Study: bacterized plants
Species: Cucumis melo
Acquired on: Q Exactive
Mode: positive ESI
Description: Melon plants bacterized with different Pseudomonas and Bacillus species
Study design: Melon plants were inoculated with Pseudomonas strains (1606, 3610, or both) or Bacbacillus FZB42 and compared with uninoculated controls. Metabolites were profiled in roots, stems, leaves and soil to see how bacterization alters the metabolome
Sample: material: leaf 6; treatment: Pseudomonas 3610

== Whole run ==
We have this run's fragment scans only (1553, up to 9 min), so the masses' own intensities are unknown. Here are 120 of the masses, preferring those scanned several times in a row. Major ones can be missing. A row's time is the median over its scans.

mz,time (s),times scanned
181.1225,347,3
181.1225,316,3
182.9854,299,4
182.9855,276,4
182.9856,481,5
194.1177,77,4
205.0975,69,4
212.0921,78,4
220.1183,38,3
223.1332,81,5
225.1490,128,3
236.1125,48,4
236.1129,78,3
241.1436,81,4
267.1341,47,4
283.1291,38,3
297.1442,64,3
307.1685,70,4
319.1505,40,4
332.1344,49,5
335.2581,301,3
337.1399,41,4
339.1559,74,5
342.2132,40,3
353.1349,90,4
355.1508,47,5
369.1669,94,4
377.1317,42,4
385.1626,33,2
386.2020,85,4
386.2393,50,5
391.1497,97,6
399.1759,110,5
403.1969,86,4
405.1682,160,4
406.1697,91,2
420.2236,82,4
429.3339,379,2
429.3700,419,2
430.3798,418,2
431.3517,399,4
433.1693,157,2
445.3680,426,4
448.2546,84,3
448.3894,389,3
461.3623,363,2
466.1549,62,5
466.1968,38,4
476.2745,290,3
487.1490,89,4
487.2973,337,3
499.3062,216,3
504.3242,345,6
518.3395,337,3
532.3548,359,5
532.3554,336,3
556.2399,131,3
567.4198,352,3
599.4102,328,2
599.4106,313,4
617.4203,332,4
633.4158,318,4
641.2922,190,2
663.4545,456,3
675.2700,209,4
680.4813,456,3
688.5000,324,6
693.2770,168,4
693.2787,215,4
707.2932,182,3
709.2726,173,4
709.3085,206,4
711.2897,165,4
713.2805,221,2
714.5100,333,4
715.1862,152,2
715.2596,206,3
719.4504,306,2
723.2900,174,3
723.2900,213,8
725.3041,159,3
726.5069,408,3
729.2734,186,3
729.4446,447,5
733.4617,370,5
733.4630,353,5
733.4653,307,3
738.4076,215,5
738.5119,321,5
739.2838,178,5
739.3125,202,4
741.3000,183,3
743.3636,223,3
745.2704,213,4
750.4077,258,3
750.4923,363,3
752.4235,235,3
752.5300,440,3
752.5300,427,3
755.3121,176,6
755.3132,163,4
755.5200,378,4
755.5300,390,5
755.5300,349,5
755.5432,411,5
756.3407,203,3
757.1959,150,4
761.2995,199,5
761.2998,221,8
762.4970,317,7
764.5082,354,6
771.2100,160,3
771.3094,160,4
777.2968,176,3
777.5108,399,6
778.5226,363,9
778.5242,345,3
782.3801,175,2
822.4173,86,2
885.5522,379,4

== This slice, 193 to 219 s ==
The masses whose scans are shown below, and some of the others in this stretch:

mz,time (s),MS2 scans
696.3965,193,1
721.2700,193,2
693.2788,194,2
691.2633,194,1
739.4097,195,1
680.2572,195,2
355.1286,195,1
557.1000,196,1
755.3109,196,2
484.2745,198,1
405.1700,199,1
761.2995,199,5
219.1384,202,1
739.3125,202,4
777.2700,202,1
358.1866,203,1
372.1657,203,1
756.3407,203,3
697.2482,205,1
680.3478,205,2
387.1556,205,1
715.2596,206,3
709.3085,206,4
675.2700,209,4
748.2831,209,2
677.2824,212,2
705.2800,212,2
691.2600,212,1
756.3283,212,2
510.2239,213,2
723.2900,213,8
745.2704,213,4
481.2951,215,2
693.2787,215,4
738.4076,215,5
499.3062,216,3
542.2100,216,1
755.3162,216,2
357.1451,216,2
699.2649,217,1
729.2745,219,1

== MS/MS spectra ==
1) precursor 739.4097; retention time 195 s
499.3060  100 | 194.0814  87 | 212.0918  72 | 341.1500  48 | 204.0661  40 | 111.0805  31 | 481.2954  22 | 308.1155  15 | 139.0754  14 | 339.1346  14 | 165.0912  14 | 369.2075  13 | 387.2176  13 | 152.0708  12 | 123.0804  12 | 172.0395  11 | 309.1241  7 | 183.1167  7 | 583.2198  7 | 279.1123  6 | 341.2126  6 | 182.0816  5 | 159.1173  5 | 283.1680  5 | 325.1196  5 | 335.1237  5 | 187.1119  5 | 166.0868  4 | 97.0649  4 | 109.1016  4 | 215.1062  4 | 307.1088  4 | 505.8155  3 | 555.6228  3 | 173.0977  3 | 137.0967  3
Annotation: Small ions: 159.1173 C12H15+, 152.0708 C8H10NO2+, 123.0804 C8H11O+, 111.0805 C7H11O+. No formula scored well. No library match.

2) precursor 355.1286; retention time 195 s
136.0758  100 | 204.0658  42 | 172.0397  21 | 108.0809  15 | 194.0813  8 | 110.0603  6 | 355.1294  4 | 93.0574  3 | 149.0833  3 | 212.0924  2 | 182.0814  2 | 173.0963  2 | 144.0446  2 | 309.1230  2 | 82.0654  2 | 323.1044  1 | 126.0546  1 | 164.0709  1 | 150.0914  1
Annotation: Tentative composition C19H19N2O5+. This ion alone may not settle the call.
Peak formulas, by exact mass:
  m/z 108.0809 C7H10N+
  m/z 110.0603 C6H8NO+
  m/z 136.0758 C8H10NO+
  m/z 172.0397 C10H6NO2+
  m/z 194.0813 C10H12NO3+
  m/z 204.0658 C11H10NO3+
  m/z 355.1294 C19H19N2O5+ precursor

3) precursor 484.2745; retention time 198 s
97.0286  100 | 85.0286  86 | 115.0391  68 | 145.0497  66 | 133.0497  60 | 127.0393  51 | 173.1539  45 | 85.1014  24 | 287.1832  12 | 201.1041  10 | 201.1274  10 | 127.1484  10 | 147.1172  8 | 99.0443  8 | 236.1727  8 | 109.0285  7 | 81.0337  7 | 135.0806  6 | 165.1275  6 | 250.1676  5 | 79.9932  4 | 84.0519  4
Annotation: C21H42NO11+; most likely C21H38O11 as [M+NH4]+. No structure assigned.
Peak formulas, by exact mass:
  m/z 81.0337 C5H5O+
  m/z 85.0286 C4H5O2+
  m/z 85.1014 C6H13+
  m/z 97.0286 C5H5O2+
  m/z 99.0443 C5H7O2+
  m/z 109.0285 C6H5O2+
  m/z 115.0391 C5H7O3+
  m/z 127.0393 C6H7O3+
  m/z 127.1484 C9H19+
  m/z 133.0497 C5H9O4+
  m/z 135.0806 C9H11O+
  m/z 145.0497 C6H9O4+
  m/z 147.1172 C11H15+
  m/z 165.1275 C11H17O+
  m/z 173.1539 C10H21O2+
  m/z 201.1274 C14H17O+

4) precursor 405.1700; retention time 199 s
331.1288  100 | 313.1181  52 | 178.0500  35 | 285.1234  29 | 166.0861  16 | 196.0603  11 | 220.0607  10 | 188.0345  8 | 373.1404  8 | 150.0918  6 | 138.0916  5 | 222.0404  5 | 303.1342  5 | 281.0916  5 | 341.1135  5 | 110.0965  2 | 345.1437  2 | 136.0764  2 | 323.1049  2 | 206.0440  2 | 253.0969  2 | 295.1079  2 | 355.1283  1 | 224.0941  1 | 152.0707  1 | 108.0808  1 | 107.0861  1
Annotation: Small ions: 150.0918 C9H12NO+, 138.0916 C8H12NO+. No formula scored well. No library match.

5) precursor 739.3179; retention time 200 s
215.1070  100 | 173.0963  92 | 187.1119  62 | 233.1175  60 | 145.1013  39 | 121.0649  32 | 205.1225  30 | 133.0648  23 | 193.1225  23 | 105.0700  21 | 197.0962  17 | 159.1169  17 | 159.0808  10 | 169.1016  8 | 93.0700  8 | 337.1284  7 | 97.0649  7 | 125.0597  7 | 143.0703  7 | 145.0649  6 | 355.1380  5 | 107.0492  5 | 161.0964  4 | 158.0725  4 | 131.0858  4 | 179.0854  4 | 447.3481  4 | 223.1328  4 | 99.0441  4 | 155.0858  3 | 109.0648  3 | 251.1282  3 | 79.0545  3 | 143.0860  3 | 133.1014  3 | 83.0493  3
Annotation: C36H51O16+; most likely C36H50O16 as [M+H]+. No structure assigned. This ion alone may not settle the call.
Peak formulas, by exact mass:
  m/z 93.0700 C7H9+
  m/z 97.0649 C6H9O+
  m/z 105.0700 C8H9+
  m/z 107.0492 C7H7O+
  m/z 121.0649 C8H9O+
  m/z 125.0597 C7H9O2+
  m/z 131.0858 C10H11+
  m/z 133.0648 C9H9O+
  m/z 143.0703 C7H11O3+
  m/z 145.0649 C10H9O+
  m/z 145.1013 C11H13+
  m/z 159.0808 C11H11O+
  m/z 159.1169 C12H15+
  m/z 161.0964 C11H13O+
  m/z 169.1016 C13H13+
  m/z 173.0963 C12H13O+
  m/z 187.1119 C13H15O+
  m/z 193.1225 C12H17O2+
  m/z 197.0962 C14H13O+
  m/z 205.1225 C13H17O2+
  m/z 215.1070 C14H15O2+
  m/z 233.1175 C14H17O3+
  m/z 337.1284 C17H21O7+
  m/z 355.1380 C17H23O8+

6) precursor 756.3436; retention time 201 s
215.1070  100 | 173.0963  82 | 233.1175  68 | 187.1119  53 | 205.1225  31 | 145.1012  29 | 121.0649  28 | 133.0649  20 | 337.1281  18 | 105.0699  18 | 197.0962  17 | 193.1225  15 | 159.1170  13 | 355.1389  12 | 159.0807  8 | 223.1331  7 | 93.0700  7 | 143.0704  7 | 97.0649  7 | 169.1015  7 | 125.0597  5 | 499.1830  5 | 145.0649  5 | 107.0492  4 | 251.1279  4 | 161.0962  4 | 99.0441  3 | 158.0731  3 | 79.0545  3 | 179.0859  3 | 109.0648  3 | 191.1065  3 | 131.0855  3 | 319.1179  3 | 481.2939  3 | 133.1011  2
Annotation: Comes out with scan 5, and together they fit one molecule, C36H50O16, as [M+H]+ there and [M+NH4]+ here. That would make the ion C36H54NO16+.
Peak formulas, by exact mass:
  m/z 93.0700 C7H9+
  m/z 97.0649 C6H9O+
  m/z 105.0699 C8H9+
  m/z 107.0492 C7H7O+
  m/z 121.0649 C8H9O+
  m/z 125.0597 C7H9O2+
  m/z 133.0649 C9H9O+
  m/z 143.0704 C7H11O3+
  m/z 145.0649 C10H9O+
  m/z 145.1012 C11H13+
  m/z 159.0807 C11H11O+
  m/z 159.1170 C12H15+
  m/z 161.0962 C11H13O+
  m/z 169.1015 C13H13+
  m/z 173.0963 C12H13O+
  m/z 187.1119 C13H15O+
  m/z 193.1225 C12H17O2+
  m/z 197.0962 C14H13O+
  m/z 205.1225 C13H17O2+
  m/z 215.1070 C14H15O2+
  m/z 223.1331 C13H19O3+
  m/z 233.1175 C14H17O3+
  m/z 251.1279 C14H19O4+
  m/z 337.1281 C17H21O7+
  m/z 355.1389 C17H23O8+
  m/z 499.1830 C23H31O12+

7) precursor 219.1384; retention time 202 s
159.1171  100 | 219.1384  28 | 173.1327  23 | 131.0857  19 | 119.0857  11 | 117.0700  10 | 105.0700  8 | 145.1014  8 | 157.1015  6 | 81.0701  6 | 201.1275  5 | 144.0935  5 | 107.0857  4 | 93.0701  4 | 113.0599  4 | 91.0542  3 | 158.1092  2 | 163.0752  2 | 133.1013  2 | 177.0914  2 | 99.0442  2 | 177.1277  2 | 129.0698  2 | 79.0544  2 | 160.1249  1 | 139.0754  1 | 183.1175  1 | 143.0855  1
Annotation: Ion formula C14H19O2+; adduct and structure open.
Peak formulas, by exact mass:
  m/z 81.0701 C6H9+
  m/z 105.0700 C8H9+
  m/z 117.0700 C9H9+
  m/z 119.0857 C9H11+
  m/z 131.0857 C10H11+ (C4H8O2 lost)
  m/z 145.1014 C11H13+ (C3H6O2 lost)
  m/z 157.1015 C12H13+ (C2H6O2 lost)
  m/z 159.1171 C12H15+ (C2H4O2 lost)
  m/z 173.1327 C13H17+ (CH2O2 lost)
  m/z 201.1275 C14H17O+ (H2O lost)
  m/z 219.1384 C14H19O2+ precursor

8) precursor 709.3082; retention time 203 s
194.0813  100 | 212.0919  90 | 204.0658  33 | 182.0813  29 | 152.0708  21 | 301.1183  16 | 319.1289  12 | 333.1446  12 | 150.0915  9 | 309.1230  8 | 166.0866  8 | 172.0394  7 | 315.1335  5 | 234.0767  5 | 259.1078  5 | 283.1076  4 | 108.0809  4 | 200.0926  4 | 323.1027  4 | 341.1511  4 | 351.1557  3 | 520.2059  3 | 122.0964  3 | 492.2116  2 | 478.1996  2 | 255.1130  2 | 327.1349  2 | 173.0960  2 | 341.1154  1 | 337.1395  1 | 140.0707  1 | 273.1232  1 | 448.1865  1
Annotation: Small ions: 152.0708 C8H10NO2+, 150.0915 C9H12NO+. No formula scored well. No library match.

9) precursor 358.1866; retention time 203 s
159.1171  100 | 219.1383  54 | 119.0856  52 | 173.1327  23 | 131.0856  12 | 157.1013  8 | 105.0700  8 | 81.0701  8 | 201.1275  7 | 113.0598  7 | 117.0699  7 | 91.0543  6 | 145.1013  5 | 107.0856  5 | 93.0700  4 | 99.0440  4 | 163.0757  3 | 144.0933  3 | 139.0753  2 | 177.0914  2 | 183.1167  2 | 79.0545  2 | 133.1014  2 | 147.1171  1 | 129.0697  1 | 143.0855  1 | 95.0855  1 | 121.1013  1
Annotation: C17H28NO7+; most likely C17H24O7 as [M+NH4]+. No structure assigned.
Peak formulas, by exact mass:
  m/z 81.0701 C6H9+
  m/z 91.0543 C7H7+
  m/z 105.0700 C8H9+
  m/z 107.0856 C8H11+
  m/z 113.0598 C6H9O2+
  m/z 117.0699 C9H9+
  m/z 119.0856 C9H11+
  m/z 131.0856 C10H11+
  m/z 145.1013 C11H13+
  m/z 157.1013 C12H13+
  m/z 159.1171 C12H15+
  m/z 173.1327 C13H17+
  m/z 201.1275 C14H17O+
  m/z 219.1383 C14H19O2+

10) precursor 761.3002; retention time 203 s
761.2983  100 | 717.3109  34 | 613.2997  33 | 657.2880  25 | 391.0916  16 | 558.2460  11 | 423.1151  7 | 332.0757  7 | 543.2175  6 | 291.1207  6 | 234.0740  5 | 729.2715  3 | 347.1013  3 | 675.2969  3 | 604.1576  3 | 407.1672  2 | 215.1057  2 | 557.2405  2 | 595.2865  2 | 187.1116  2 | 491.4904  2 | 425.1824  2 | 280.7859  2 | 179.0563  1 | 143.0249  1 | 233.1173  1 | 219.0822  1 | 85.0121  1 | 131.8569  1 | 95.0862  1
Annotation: C36H50NaO16+; most likely C36H50O16 as [M+Na]+. No structure assigned.
Peak formulas, by exact mass:
  m/z 187.1116 C13H15O+
  m/z 233.1173 C14H17O3+
  m/z 291.1207 C14H20NaO5+
  m/z 407.1672 C19H28NaO8+
  m/z 423.1151 C16H23O13+
  m/z 425.1824 C21H29O9+
  m/z 595.2865 C32H44NaO9+
  m/z 657.2880 C33H46NaO12+
  m/z 675.2969 C33H48NaO13+ (C3H2O3 lost)
  m/z 717.3109 C35H50NaO14+ (CO2 lost)
  m/z 729.2715 C35H46NaO15+ (CH4O lost)
  m/z 761.2983 C36H50NaO16+ precursor

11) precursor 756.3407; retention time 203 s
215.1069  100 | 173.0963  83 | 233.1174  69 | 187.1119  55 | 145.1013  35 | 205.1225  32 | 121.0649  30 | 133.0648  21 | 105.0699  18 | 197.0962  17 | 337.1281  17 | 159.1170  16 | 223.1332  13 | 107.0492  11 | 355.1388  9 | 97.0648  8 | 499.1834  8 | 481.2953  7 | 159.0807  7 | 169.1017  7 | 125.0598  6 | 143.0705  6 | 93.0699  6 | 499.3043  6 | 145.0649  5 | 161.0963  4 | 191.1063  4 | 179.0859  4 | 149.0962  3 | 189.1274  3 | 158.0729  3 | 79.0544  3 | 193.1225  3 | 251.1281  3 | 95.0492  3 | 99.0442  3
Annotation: Appears at about the same time as scan 5, and together they fit one molecule, C36H50O16, as [M+H]+ there and [M+NH4]+ here. The ion is then C36H54NO16+.
Peak formulas, by exact mass:
  m/z 93.0699 C7H9+
  m/z 97.0648 C6H9O+
  m/z 105.0699 C8H9+
  m/z 107.0492 C7H7O+
  m/z 121.0649 C8H9O+
  m/z 125.0598 C7H9O2+
  m/z 133.0648 C9H9O+
  m/z 143.0705 C7H11O3+
  m/z 145.0649 C10H9O+
  m/z 145.1013 C11H13+
  m/z 159.0807 C11H11O+
  m/z 159.1170 C12H15+
  m/z 161.0963 C11H13O+
  m/z 169.1017 C13H13+
  m/z 173.0963 C12H13O+
  m/z 187.1119 C13H15O+
  m/z 197.0962 C14H13O+
  m/z 205.1225 C13H17O2+
  m/z 215.1069 C14H15O2+
  m/z 223.1332 C13H19O3+
  m/z 233.1174 C14H17O3+
  m/z 337.1281 C17H21O7+
  m/z 355.1388 C17H23O8+
  m/z 481.2953 C30H41O5+
  m/z 499.1834 C23H31O12+
  m/z 499.3043 C30H43O6+

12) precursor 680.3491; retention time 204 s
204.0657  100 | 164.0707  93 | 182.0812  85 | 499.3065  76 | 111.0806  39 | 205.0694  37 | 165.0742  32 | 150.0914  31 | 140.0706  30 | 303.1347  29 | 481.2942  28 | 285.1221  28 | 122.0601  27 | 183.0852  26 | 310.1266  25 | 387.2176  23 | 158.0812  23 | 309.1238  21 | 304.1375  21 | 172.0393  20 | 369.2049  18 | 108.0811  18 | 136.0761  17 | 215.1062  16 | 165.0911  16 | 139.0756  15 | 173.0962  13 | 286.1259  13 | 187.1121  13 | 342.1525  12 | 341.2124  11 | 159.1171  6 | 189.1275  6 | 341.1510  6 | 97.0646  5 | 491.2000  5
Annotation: Small ions: 159.1171 C12H15+, 158.0812 C7H12NO3+, 150.0914 C9H12NO+, 140.0706 C7H10NO2+, 136.0761 C8H10NO+, 122.0601 C7H8NO+, 111.0806 C7H11O+, 108.0811 C7H10N+, 97.0646 C6H9O+. Possible markers: 136.0761 (tyrosine immonium). No formula scored well. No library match.

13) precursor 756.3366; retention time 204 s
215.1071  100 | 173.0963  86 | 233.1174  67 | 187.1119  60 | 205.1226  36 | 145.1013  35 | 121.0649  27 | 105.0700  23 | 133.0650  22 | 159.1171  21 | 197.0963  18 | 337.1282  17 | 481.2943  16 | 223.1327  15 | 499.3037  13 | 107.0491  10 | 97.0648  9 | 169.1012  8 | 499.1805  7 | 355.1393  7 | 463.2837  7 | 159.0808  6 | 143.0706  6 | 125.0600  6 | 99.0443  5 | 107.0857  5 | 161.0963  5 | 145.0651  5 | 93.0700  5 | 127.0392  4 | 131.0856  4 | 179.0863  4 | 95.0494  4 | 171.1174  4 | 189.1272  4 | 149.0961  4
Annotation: Comes out with scan 5, and the two masses fit one molecule, C36H50O16, as [M+H]+ there and [M+NH4]+ here. Going by this scan only: Small ions: 169.1012 C13H13+, 159.1171 C12H15+, 145.1013 C11H13+, 143.0706 C7H11O3+, 125.0600 C7H9O2+, 121.0649 C8H9O+, 107.0857 C8H11+, 107.0491 C7H7O+, 105.0700 C8H9+, 99.0443 C5H7O2+, 97.0648 C6H9O+. Candidate ion formulas, none certain: C36H55NO14P+, score 0.10. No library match.

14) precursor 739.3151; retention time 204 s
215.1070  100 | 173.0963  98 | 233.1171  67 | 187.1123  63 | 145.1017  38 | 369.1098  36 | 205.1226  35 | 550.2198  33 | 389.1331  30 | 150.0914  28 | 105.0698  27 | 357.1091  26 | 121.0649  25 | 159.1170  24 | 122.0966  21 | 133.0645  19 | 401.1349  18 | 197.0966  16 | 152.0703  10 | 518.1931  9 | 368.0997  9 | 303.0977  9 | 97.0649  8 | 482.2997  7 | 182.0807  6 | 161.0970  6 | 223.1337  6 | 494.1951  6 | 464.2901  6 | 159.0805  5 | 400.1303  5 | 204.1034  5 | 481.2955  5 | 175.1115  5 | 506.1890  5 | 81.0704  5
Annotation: Tentative composition C36H51O16+. This ion alone may not settle the call.
Peak formulas, by exact mass:
  m/z 81.0704 C6H9+
  m/z 97.0649 C6H9O+
  m/z 105.0698 C8H9+
  m/z 121.0649 C8H9O+
  m/z 133.0645 C9H9O+
  m/z 145.1017 C11H13+
  m/z 159.0805 C11H11O+
  m/z 159.1170 C12H15+
  m/z 161.0970 C11H13O+
  m/z 173.0963 C12H13O+
  m/z 175.1115 C12H15O+
  m/z 187.1123 C13H15O+
  m/z 197.0966 C14H13O+
  m/z 205.1226 C13H17O2+
  m/z 215.1070 C14H15O2+
  m/z 223.1337 C13H19O3+
  m/z 233.1171 C14H17O3+
  m/z 389.1331 C31H17+
  m/z 481.2955 C30H41O5+

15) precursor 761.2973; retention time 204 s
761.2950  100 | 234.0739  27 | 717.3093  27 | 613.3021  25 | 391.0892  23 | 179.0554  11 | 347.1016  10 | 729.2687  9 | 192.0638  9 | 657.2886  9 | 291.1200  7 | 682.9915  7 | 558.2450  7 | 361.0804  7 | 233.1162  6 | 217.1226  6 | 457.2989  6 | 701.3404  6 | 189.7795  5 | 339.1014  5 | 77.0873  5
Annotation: Neutral losses: CH4O to 729.2687, CO2 to 717.3093. No formula scored well. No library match.

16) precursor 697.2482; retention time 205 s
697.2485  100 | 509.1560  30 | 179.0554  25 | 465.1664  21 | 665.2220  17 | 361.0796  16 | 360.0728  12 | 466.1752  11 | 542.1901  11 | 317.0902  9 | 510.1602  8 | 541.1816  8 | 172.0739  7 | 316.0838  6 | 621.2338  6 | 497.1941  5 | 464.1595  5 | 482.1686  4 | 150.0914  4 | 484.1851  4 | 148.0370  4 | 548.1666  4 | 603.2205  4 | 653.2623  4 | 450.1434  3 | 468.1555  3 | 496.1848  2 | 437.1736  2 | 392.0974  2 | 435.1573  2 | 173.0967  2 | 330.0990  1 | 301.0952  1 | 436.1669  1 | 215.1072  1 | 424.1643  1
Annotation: C35H38N4NaO10+; most likely C35H38N4O10 as [M+Na]+. No structure assigned. Likely class: Tetrapyrroles and derivatives.
Peak formulas, by exact mass:
  m/z 148.0370 C6H7NNaO2+
  m/z 150.0914 C9H12NO+
  m/z 172.0739 C9H11NNaO+
  m/z 173.0967 C12H13O+
  m/z 179.0554 C6H11O6+
  m/z 215.1072 C14H15O2+
  m/z 301.0952 C17H14N2NaO2+
  m/z 316.0838 C20H11N3Na+
  m/z 317.0902 C17H14N2NaO3+
  m/z 330.0990 C21H13N3Na+
  m/z 360.0728 C17H14NO8+
  m/z 392.0974 C18H18NO9+
  m/z 482.1686 C26H25N3NaO5+
  m/z 496.1848 C27H27N3NaO5+
  m/z 542.1901 C28H29N3NaO7+
  m/z 665.2220 C34H34N4NaO9+ (CH4O lost)
  m/z 697.2485 C35H38N4NaO10+ precursor

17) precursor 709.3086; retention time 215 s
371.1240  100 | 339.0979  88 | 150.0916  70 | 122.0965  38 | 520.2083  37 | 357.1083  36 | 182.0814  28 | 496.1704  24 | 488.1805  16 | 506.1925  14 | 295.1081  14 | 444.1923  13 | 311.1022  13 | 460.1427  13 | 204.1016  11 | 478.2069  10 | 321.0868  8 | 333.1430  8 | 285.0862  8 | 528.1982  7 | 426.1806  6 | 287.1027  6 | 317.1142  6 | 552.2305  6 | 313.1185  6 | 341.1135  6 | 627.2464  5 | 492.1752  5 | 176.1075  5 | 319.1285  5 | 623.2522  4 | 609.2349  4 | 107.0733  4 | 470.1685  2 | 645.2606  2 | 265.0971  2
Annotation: Small ions: 150.0916 C9H12NO+, 122.0965 C8H12N+. No formula scored well. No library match.

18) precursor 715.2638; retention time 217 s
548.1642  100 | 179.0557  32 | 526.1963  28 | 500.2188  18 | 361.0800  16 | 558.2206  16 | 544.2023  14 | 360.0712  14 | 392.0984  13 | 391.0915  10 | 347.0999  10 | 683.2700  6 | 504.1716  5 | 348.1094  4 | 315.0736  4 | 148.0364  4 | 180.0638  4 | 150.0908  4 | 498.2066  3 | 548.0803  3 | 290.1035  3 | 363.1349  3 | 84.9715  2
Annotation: Candidate ion formulas, none certain: C40H40N2NaO9+, score 0.10. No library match.

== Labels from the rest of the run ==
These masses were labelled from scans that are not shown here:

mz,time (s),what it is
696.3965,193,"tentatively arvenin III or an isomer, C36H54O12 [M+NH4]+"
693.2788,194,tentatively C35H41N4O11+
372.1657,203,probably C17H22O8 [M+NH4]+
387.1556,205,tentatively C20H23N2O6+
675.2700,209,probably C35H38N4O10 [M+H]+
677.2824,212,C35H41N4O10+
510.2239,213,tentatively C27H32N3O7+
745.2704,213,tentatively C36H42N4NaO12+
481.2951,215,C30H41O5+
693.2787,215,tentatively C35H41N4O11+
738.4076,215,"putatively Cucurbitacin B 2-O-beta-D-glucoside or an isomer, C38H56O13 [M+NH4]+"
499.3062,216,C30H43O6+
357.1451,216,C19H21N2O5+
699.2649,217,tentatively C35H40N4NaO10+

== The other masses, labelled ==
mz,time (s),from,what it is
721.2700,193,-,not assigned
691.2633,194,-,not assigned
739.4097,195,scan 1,not assigned
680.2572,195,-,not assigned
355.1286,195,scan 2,tentatively C19H19N2O5+
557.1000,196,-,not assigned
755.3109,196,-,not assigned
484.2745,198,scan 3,probably C21H38O11 [M+NH4]+
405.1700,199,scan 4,not assigned
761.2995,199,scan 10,probably C36H50O16 [M+Na]+
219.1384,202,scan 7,C14H19O2+
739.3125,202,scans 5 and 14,probably C36H50O16 [M+H]+
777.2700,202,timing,probably [M+K]+ of the molecule that gives 739.3125 (C36H50O16)
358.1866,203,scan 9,probably C17H24O7 [M+NH4]+
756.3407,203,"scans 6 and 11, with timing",probably [M+NH4]+ of the molecule that gives 739.3125 (C36H50O16)
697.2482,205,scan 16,probably C35H38N4O10 [M+Na]+
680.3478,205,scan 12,not assigned
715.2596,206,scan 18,not assigned
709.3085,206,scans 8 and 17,not assigned
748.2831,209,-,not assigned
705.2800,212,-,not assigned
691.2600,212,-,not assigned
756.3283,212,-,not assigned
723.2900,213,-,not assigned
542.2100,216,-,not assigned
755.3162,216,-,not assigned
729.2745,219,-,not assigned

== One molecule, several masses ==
- At 202 s, 3 masses probably come from one molecule, C36H50O16: 739.3125 [M+H]+, 756.3407 [M+NH4]+ and 777.2700 [M+K]+.